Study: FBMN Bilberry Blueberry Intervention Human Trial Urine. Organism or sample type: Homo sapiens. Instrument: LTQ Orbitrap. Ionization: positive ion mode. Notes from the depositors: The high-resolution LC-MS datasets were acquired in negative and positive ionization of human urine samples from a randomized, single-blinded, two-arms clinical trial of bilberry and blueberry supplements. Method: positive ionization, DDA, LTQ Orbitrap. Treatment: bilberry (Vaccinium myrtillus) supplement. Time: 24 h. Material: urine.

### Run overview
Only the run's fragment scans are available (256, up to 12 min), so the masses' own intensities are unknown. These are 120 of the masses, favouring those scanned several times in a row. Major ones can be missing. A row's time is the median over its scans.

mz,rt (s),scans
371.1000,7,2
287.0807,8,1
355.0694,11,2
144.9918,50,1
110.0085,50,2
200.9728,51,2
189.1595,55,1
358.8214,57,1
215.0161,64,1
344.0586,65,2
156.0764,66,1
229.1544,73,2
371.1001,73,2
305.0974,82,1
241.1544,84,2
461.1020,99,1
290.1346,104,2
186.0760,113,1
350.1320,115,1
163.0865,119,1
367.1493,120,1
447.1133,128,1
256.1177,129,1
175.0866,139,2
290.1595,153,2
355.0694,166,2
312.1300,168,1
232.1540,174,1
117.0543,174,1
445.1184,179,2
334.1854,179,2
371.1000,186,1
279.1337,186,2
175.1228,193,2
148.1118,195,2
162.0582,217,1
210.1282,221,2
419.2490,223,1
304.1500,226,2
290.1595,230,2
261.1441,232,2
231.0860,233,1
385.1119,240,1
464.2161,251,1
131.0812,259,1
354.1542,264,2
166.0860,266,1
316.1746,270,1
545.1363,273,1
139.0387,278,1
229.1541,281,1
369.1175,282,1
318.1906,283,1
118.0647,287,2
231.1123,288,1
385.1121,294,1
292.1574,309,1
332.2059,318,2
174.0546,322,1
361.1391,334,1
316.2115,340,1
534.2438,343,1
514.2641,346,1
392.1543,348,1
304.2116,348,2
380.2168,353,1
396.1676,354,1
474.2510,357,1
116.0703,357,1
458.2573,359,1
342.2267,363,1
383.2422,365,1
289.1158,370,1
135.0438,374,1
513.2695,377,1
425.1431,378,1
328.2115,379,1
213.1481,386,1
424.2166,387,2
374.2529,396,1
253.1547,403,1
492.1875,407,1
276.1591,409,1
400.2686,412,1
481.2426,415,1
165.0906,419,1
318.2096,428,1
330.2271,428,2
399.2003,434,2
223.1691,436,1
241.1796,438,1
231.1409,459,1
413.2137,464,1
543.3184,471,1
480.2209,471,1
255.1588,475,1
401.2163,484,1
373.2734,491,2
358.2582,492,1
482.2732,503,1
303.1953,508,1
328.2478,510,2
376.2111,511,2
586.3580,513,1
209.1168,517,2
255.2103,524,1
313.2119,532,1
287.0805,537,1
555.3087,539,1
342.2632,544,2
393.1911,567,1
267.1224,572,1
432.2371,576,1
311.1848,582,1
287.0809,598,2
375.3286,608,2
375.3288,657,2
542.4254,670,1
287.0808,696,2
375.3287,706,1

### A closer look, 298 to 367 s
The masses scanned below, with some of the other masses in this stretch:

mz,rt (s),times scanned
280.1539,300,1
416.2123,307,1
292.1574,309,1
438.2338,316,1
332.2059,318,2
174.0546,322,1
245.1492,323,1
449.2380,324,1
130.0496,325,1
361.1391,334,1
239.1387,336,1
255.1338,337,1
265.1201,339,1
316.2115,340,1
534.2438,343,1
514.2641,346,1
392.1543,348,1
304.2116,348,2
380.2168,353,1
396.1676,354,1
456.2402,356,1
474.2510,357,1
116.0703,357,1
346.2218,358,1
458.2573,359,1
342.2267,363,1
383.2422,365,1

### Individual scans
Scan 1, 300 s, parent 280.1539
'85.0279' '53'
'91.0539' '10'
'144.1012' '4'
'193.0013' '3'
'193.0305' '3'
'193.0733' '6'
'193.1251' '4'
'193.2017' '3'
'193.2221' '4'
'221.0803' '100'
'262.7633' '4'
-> Ion formula C15H22NO4+; adduct and structure open. Confidence 0.99.
Assigned peaks:
  m/z 221.0803 C12H13O4+ (C3H9N lost)
  m/z 144.1012 C7H14NO2+
  m/z 91.0539 C7H7+
  m/z 85.0279 C4H5O2+

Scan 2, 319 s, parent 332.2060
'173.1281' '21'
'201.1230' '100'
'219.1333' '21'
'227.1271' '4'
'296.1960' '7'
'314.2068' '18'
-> Best ion formula, uncertain: C16H30NO6+. A better scan would help confirm this. Much of the strong signal is not assigned to this ion.

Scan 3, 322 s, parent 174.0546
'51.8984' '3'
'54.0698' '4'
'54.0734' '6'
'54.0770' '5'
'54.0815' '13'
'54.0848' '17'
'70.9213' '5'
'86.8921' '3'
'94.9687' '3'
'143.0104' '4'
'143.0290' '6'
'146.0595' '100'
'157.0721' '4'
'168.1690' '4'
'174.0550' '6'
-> Ion C10H8NO2+, likely [M+H]+ of C10H7NO2; structure open. Confidence 0.93.
Assigned peaks:
  m/z 174.0550 C10H8NO2+ precursor
  m/z 146.0595 C9H8NO+ (CO lost)
Chance of each structure for C10H7NO2 [M+H]+:
  N-Phenylmaleimide, O=C1C=CC(=O)N1c1ccccc1: 0.09
  2-quinolinecarboxylic acid, O=C(O)c1ccc2ccccc2n1: 0.04
  none of these: 0.87

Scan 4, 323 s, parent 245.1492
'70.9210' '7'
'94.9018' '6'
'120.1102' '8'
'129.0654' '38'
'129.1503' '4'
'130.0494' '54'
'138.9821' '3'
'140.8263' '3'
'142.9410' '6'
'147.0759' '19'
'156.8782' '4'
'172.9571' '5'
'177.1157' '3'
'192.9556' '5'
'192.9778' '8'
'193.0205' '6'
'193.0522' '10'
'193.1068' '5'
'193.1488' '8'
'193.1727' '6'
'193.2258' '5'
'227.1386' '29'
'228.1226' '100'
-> Ion C11H21N2O4+, likely [M+H]+ of C11H20N2O4; structure open. Confidence 0.95. Class: Carboxylic acids and derivatives.
Assigned peaks:
  m/z 228.1226 C11H18NO4+ (NH3 lost)
  m/z 227.1386 C11H19N2O3+ (H2O lost)
  m/z 147.0759 C5H11N2O3+ (C6H10O lost)
  m/z 130.0494 C5H8NO3+
  m/z 129.0654 C5H9N2O2+
Chance of each structure for C11H20N2O4 [M+H]+:
  isocaproylglutamine, CC(C)CCC(=O)NC(CCC(N)=O)C(=O)O: 0.08
  hexanoylglutamine, CCCCCC(=O)NC(CCC(N)=O)C(=O)O: 0.07
  none of these: 0.85

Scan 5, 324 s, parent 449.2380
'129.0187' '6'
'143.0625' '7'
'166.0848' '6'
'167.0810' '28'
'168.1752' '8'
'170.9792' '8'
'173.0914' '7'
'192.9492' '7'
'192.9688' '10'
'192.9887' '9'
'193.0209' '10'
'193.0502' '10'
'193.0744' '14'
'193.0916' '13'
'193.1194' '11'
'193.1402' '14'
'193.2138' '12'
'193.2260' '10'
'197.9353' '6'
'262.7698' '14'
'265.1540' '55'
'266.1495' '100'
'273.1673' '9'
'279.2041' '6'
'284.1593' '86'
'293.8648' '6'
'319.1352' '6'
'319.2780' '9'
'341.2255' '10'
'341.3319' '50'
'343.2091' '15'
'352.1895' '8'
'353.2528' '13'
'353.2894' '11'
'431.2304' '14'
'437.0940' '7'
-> Ion formula C22H33N4O6+; adduct and structure open. A better scan would help confirm this. Confidence 0.91.
Assigned peaks:
  m/z 343.2091 C16H29N3O5+•
  m/z 284.1593 C13H22N3O4+
  m/z 266.1495 C13H20N3O3+
  m/z 265.1540 C14H21N2O3+
  m/z 173.0914 C7H13N2O3+
  m/z 168.1752 C11H22N+
  m/z 167.0810 C8H11N2O2+

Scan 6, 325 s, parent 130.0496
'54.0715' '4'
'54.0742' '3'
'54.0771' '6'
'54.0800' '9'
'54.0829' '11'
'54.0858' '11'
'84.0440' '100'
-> Ion formula C5H8NO3+; adduct and structure open. Confidence 0.97.
Assigned peaks:
  m/z 84.0440 C4H6NO+ (CH2O2 lost)

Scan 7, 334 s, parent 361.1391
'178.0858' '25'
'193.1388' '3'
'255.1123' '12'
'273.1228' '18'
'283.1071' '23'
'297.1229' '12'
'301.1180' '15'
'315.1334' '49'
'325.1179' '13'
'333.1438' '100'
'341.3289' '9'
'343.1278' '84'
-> Ion C18H21N2O6+, likely [M+H]+ of C18H20N2O6; structure open. Confidence 0.91.
Assigned peaks:
  m/z 343.1278 C18H19N2O5+ (H2O lost)
  m/z 333.1438 C17H21N2O5+ (CO lost)
  m/z 325.1179 C18H17N2O4+ (2 H2O lost)
  m/z 315.1334 C17H19N2O4+ (CH2O2 lost)
  m/z 301.1180 C16H17N2O4+ (C2H4O2 lost)
  m/z 297.1229 C17H17N2O3+ (CH2O2 + H2O lost)
  m/z 283.1071 C16H15N2O3+ (C2H6O3 lost)
  m/z 273.1228 C15H17N2O3+ (C3H4O3 lost)
  m/z 255.1123 C15H15N2O2+
  m/z 178.0858 C10H12NO2+

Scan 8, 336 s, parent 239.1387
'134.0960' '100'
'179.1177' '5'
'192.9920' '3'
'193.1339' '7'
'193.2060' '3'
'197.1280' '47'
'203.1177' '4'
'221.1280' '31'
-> Ion C12H19N2O3+, likely [M+H]+ of C12H18N2O3; structure open. Confidence 0.93. Class: Carboxylic acids and derivatives.
Assigned peaks:
  m/z 221.1280 C12H17N2O2+ (H2O lost)
  m/z 197.1280 C10H17N2O2+ (C2H2O lost)
  m/z 193.1339 C11H17N2O+ (CH2O2 lost)
  m/z 179.1177 C10H15N2O+ (C2H4O2 lost)
  m/z 134.0960 C9H12N+
Chance of each structure for C12H18N2O3 [M+H]+:
  CC(=O)NC(CCCCn1cccc1)C(=O)O (in silico): 0.18
  none of these: 0.82

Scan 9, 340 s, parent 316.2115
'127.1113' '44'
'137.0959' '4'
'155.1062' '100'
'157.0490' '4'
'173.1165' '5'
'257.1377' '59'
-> Ion formula C16H30NO5+; adduct and structure open. Confidence 0.99.
Assigned peaks:
  m/z 257.1377 C13H21O5+ (C3H9N lost)
  m/z 173.1165 C9H17O3+
  m/z 157.0490 C7H9O4+
  m/z 155.1062 C9H15O2+
  m/z 137.0959 C9H13O+
  m/z 127.1113 C8H15O+

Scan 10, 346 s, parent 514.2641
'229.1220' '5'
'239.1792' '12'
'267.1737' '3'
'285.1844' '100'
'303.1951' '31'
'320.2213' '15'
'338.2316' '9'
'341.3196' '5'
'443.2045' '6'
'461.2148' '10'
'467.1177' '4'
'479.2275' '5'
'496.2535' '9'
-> Ion formula C25H40NO10+; adduct and structure open. Confidence 1.00. Class: Organooxygen compounds.
Assigned peaks:
  m/z 496.2535 C25H38NO9+ (H2O lost)
  m/z 479.2275 C25H35O9+ (H2O + NH3 lost)
  m/z 461.2148 C25H33O8+ (2 H2O + NH3 lost)
  m/z 443.2045 C25H31O7+
  m/z 338.2316 C19H32NO4+
  m/z 320.2213 C19H30NO3+
  m/z 303.1951 C19H27O3+
  m/z 285.1844 C19H25O2+
  m/z 239.1792 C18H23+
  m/z 229.1220 C15H17O2+

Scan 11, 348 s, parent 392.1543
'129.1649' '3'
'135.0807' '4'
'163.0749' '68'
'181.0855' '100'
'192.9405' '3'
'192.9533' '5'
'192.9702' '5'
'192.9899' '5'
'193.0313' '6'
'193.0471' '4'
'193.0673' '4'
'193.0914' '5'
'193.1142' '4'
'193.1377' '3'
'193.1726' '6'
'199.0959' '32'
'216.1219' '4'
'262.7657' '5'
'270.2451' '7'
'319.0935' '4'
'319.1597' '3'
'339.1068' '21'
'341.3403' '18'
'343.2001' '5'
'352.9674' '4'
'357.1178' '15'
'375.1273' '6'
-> Ion C16H26NO10+, likely [M+NH4]+ of C16H22O10; structure open. Confidence 0.95.
Assigned peaks:
  m/z 375.1273 C16H23O10+ (NH3 lost)
  m/z 357.1178 C16H21O9+ (H2O + NH3 lost)
  m/z 339.1068 C16H19O8+ (2 H2O + NH3 lost)
  m/z 216.1219 C10H18NO4+
  m/z 199.0959 C10H15O4+
  m/z 181.0855 C10H13O3+
  m/z 163.0749 C10H11O2+

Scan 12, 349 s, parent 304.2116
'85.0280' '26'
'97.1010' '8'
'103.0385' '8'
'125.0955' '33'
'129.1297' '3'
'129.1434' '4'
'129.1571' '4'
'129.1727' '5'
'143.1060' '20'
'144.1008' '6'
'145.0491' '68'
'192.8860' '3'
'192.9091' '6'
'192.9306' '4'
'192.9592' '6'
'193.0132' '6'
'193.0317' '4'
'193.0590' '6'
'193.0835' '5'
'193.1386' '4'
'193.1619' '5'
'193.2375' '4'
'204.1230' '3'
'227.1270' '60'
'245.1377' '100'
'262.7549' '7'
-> Ion formula C15H30NO5+; adduct and structure open. Confidence 0.98.
Assigned peaks:
  m/z 245.1377 C12H21O5+ (C3H9N lost)
  m/z 227.1270 C12H19O4+
  m/z 145.0491 C6H9O4+
  m/z 144.1008 C7H14NO2+
  m/z 143.1060 C8H15O2+
  m/z 125.0955 C8H13O+
  m/z 103.0385 C4H7O3+
  m/z 97.1010 C7H13+
  m/z 85.0280 C4H5O2+

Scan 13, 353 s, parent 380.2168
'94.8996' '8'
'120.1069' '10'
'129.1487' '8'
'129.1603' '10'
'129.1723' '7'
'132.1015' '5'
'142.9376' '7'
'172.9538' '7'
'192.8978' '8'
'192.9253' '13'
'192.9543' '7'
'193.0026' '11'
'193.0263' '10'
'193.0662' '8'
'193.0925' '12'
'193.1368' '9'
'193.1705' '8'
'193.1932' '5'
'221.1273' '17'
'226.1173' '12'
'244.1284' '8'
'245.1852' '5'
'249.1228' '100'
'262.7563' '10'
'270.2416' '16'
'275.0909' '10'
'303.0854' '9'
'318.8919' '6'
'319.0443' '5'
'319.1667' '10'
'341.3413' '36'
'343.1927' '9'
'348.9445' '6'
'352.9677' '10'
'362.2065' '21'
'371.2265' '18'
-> Mass differences fit H2O to 362.2065.

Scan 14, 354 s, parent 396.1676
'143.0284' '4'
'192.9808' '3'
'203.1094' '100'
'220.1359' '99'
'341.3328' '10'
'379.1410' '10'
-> Best ion formula, uncertain: C16H30NO8S+. Confidence 0.58.
Assigned peaks:
  m/z 379.1410 C16H27O8S+ (NH3 lost)
  m/z 220.1359 C10H22NO2S+
  m/z 203.1094 C10H19O2S+

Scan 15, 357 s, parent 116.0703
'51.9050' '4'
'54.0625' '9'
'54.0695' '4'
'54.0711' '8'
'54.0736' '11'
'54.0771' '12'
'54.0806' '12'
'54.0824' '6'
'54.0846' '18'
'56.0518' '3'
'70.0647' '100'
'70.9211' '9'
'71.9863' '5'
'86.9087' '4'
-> Tentatively Proline, O=C(O)C1CCCN1 or a related isomer (C5H9NO2, [M+H]+). Confidence 0.57.
Assigned peaks:
  m/z 70.0647 C4H8N+ (CH2O2 lost)
Chance of each structure for C5H9NO2 [M+H]+:
  Proline, O=C(O)C1CCCN1: 0.37
  none of these: 0.63

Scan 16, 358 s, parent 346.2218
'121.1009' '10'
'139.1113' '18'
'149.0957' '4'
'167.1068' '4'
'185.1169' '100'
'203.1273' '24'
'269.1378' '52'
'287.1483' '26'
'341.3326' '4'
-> Ion formula C17H32NO6+; adduct and structure open. Confidence 1.00.
Assigned peaks:
  m/z 287.1483 C14H23O6+ (C3H9N lost)
  m/z 269.1378 C14H21O5+
  m/z 203.1273 C10H19O4+
  m/z 185.1169 C10H17O3+
  m/z 167.1068 C10H15O2+
  m/z 139.1113 C9H15O+
  m/z 121.1009 C9H13+

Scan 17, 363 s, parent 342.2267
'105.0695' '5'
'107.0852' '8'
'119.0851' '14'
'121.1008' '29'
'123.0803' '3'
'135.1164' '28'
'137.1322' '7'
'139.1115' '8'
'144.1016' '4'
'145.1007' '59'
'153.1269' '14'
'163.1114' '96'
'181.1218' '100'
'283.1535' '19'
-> Ion formula C18H32NO5+; adduct and structure open. Confidence 1.00.
Assigned peaks:
  m/z 283.1535 C15H23O5+ (C3H9N lost)
  m/z 181.1218 C11H17O2+
  m/z 163.1114 C11H15O+
  m/z 153.1269 C10H17O+
  m/z 145.1007 C11H13+
  m/z 144.1016 C7H14NO2+
  m/z 139.1115 C9H15O+
  m/z 137.1322 C10H17+
  m/z 135.1164 C10H15+
  m/z 121.1008 C9H13+
  m/z 119.0851 C9H11+
  m/z 107.0852 C8H11+
  m/z 105.0695 C8H9+

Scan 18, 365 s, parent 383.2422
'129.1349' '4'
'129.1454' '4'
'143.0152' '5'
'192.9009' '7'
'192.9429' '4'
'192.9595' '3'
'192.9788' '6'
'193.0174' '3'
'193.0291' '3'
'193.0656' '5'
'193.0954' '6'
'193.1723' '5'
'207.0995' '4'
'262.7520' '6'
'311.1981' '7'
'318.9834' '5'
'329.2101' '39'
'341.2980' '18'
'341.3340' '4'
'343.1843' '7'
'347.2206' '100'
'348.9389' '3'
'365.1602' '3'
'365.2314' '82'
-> Candidate ion formulas, none certain: C21H35O6+, score 0.90. If C21H35O6+: fragments: 365.2314 C21H33O5+, 347.2206 C21H31O4+, 329.2101 C21H29O3+. Mass differences fit H2O to 365.2314, 2 H2O to 347.2206, 3 H2O to 329.2101.

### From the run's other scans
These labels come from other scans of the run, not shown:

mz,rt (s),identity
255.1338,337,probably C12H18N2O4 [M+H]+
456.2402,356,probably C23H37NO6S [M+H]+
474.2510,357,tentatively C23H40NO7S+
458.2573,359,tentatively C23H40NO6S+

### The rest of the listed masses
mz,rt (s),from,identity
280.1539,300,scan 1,C15H22NO4+
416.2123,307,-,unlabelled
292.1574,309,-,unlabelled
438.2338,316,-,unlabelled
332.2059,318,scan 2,tentatively C16H30NO6+ (the spectrum may be mixed)
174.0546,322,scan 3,probably C10H7NO2 [M+H]+
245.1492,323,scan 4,probably C11H20N2O4 [M+H]+
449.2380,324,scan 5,probably C22H33N4O6+
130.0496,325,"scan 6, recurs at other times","C5H8NO3+ (perhaps background, or a peak's tail)"
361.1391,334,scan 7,probably C18H20N2O6 [M+H]+
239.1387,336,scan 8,probably C12H18N2O3 [M+H]+
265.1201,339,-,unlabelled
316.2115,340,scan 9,C16H30NO5+
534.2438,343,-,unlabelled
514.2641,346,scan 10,C25H40NO10+
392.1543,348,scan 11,probably C16H22O10 [M+NH4]+
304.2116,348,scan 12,C15H30NO5+
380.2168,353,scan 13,unlabelled
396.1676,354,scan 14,tentatively C16H30NO8S+
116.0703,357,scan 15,"tentatively Proline or an isomer, C5H9NO2 [M+H]+"
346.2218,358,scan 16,C17H32NO6+
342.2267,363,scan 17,C18H32NO5+
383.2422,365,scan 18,unlabelled